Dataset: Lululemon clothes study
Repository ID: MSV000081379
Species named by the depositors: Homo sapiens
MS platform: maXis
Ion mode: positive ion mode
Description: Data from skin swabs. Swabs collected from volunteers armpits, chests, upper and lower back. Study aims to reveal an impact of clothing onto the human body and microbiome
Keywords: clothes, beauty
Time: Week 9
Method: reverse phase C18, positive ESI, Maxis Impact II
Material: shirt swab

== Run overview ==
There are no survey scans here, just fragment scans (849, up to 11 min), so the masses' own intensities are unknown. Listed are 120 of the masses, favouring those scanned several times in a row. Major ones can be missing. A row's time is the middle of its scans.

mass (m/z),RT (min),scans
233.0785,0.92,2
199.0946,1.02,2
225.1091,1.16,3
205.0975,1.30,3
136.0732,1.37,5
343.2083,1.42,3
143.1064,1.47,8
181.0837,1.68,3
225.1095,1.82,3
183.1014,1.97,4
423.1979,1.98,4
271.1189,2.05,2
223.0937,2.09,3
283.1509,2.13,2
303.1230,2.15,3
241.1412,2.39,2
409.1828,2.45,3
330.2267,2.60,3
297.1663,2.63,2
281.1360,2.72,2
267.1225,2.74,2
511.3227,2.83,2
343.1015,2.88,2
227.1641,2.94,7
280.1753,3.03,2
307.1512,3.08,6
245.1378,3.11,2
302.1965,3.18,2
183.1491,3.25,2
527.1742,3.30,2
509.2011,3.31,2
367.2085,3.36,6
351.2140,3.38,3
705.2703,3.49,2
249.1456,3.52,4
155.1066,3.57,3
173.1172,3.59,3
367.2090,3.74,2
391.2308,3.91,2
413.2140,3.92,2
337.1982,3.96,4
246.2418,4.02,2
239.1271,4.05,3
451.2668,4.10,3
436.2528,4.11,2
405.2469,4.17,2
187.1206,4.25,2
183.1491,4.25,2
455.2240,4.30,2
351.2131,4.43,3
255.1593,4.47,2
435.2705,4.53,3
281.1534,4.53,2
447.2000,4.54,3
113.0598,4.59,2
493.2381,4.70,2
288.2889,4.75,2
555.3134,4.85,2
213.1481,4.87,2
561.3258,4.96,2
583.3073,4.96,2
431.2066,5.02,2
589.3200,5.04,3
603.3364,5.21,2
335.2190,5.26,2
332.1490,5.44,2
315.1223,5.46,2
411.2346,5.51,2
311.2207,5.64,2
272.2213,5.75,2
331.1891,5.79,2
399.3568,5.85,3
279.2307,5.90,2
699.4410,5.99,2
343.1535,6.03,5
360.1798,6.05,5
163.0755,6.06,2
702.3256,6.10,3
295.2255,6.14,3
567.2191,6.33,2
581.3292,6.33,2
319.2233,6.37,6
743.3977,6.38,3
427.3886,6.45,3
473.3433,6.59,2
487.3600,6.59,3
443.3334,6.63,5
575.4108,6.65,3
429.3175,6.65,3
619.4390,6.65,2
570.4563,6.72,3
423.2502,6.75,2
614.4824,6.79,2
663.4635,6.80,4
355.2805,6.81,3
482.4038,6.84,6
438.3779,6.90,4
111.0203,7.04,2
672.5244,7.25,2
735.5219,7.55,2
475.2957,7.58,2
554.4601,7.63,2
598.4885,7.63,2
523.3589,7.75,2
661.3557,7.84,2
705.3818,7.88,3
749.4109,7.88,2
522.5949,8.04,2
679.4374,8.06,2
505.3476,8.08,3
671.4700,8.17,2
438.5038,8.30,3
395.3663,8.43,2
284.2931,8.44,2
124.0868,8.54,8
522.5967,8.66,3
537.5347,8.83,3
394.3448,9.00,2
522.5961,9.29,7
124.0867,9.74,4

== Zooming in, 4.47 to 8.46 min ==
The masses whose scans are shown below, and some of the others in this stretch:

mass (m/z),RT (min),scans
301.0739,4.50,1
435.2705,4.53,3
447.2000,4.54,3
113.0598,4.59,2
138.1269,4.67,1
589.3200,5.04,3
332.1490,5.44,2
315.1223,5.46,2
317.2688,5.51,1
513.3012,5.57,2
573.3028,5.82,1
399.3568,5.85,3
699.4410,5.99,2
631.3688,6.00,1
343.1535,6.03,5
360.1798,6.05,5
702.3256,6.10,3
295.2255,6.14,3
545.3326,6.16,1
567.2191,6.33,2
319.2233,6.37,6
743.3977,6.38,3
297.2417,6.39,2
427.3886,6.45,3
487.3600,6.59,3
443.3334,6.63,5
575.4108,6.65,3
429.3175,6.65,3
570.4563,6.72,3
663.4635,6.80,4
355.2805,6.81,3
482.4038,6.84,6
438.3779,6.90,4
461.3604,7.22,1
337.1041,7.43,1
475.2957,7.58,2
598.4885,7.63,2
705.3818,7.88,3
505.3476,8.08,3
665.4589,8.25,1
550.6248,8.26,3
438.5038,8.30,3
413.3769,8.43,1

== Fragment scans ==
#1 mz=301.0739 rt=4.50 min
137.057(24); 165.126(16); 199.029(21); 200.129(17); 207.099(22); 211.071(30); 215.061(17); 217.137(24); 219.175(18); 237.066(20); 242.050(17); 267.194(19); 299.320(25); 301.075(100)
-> Best ion formula, uncertain: C18H15NaOP+. This ion alone may not settle the call. Much of the strong signal is not assigned to this ion.

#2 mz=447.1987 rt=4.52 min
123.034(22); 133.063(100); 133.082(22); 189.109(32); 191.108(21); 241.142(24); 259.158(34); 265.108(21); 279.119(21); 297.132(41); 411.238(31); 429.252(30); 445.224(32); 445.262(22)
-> Best ion formula, uncertain: C24H31O8+. A better scan would help confirm this. Much of the strong signal is not assigned to this ion.

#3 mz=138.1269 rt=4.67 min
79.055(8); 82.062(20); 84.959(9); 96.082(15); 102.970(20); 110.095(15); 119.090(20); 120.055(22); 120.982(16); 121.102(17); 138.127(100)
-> Best ion formula, uncertain: C9H16N+.

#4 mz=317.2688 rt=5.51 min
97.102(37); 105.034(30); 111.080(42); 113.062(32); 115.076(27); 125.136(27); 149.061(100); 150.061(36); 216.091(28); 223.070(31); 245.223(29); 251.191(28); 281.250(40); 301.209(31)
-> Best ion formula, uncertain: C18H37O4+. Much of the strong signal is not assigned to this ion.

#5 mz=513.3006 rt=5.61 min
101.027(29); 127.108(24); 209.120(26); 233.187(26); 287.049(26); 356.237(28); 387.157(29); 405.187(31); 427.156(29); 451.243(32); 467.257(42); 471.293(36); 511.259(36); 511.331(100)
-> Losses from the precursor: C2H2O to 471.293, C2H6O to 467.257.

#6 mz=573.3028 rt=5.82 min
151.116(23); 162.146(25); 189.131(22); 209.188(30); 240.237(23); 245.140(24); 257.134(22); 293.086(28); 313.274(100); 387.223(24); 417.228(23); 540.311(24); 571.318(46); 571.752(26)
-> Unknown.

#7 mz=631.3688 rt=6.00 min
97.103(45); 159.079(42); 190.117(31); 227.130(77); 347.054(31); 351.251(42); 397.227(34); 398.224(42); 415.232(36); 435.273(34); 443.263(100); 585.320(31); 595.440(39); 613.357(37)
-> Tentative formulas, best first: C33H51N4O8+, score 0.14. Losses from the precursor: H2O to 613.357. Fragments with one fitting formula: 97.103 C7H13+.

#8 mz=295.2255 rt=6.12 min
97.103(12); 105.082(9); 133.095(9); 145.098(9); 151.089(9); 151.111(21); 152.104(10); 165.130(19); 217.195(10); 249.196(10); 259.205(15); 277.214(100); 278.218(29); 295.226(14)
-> Composition C18H31O3+; not identified further. Estimated probability 0.98.
Assigned peaks: 295.226 C18H31O3+ (precursor) | 277.214 C18H29O2+ loss of H2O | 259.205 C18H27O+ loss of 2 H2O | 217.195 C16H25+ loss of C2H6O3 | 151.111 C10H15O+ loss of C8H16O2 | 97.103 C7H13+ loss of C11H18O3

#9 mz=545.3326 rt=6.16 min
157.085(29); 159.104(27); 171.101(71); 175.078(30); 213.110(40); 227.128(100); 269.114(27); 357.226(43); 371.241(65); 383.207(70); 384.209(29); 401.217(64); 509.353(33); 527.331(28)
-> Losses from the precursor: HCl to 509.353.

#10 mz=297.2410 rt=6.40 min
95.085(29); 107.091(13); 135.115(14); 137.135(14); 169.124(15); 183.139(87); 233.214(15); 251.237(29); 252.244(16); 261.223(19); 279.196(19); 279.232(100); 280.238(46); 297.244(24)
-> Composition C18H33O3+; not identified further. Estimated probability 0.93.
Assigned peaks: 297.244 C18H33O3+ (precursor) | 279.232 C18H31O2+ loss of H2O | 261.223 C18H29O+ loss of 2 H2O | 251.237 C17H31O+ loss of CH2O2 | 183.139 C11H19O2+ loss of C7H14O | 169.124 C10H17O2+ loss of C8H16O | 95.085 C7H11+

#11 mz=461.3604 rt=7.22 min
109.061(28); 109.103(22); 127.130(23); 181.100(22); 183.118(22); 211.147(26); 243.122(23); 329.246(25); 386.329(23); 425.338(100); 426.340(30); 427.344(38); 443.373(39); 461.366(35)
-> Best ion formula, uncertain: C29H49O4+. A better scan would help confirm this.

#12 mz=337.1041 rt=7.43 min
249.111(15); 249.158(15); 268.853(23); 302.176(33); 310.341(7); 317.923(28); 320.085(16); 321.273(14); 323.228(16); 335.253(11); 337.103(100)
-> Composition C18H18NaO5+; not identified further. This ion alone may not settle the call. Much of the strong signal is not assigned to this ion.

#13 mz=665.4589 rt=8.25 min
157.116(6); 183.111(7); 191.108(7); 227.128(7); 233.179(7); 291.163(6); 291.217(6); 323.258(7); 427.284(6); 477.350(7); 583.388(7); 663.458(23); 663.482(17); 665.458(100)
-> Best ion formula, uncertain: C36H66NaO9+. This ion alone may not settle the call.

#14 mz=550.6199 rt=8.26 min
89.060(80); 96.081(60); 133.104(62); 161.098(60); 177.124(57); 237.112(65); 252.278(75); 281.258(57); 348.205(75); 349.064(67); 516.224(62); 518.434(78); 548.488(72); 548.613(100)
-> Fragments with one fitting formula: 96.081 C6H10N+, 89.060 C4H9O2+. Commonly read as 89.060 (polyethylene glycol unit), though other structures fit.

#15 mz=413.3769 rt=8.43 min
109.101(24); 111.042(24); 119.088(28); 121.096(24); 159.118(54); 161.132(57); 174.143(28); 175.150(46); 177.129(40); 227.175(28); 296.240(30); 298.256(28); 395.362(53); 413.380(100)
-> Best ion formula, uncertain: C29H49O+. Much of the strong signal is not assigned to this ion.

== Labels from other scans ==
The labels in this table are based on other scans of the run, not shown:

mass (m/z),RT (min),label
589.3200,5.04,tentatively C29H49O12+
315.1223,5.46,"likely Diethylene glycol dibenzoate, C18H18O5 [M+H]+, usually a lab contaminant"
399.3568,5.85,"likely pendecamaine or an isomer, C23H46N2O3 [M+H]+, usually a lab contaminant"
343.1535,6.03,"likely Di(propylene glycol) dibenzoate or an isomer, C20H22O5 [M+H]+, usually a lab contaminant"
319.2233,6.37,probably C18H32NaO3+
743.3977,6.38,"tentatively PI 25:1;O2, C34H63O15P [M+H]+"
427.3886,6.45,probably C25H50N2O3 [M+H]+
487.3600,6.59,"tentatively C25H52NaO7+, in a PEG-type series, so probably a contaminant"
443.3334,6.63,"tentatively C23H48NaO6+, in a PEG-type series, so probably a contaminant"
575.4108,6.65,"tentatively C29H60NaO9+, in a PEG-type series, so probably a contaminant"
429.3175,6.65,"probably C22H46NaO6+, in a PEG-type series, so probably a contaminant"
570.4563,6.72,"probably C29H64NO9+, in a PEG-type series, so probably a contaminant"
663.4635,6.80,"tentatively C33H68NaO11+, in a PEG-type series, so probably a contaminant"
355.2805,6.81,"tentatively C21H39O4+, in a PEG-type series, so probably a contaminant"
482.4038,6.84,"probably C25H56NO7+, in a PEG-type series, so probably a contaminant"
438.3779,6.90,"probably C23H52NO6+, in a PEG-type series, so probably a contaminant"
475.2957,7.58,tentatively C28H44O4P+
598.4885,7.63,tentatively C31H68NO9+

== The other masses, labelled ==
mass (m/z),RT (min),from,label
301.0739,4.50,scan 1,tentatively C18H15NaOP+ (the spectrum may be mixed)
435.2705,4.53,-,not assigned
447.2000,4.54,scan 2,tentatively C24H31O8+ (the spectrum may be mixed)
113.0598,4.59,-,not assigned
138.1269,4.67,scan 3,tentatively C9H16N+
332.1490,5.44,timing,"probably [M+NH4]+ of the molecule that gives 315.1223 (likely Diethylene glycol dibenzoate), usually a lab contaminant"
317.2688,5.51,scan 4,tentatively C18H37O4+ (the spectrum may be mixed)
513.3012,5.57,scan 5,not assigned
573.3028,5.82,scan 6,not assigned
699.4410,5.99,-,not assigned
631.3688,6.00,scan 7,not assigned
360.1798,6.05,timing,"probably [M+NH4]+ of the molecule that gives 343.1535 (likely Di(propylene glycol) dibenzoate or an isomer), usually a lab contaminant"
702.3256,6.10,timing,"probably [2M+NH4]+ of the molecule that gives 343.1535 (likely Di(propylene glycol) dibenzoate or an isomer), usually a lab contaminant"
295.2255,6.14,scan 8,C18H31O3+
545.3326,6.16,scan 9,not assigned
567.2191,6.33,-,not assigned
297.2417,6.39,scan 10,"C18H33O3+, in a PEG-type series, so probably a contaminant"
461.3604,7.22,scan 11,tentatively C29H49O4+
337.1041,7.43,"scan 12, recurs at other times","probably C18H18NaO5+ (the spectrum may be mixed) (perhaps background, or a peak's tail)"
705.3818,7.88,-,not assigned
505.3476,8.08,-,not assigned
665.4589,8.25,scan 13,tentatively C36H66NaO9+
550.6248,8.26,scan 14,not assigned
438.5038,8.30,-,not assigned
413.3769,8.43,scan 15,tentatively C29H49O+ (the spectrum may be mixed)

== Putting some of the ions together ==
- At 5.46 min, 2 masses probably come from one molecule, likely Diethylene glycol dibenzoate (C18H18O5), usually a lab contaminant: 315.1223 [M+H]+ and 332.1490 [M+NH4]+.
- At 6.03 min, 3 masses probably come from one molecule, likely Di(propylene glycol) dibenzoate or an isomer (C20H22O5), usually a lab contaminant: 343.1535 [M+H]+, 360.1798 [M+NH4]+ and 702.3256 [2M+NH4]+.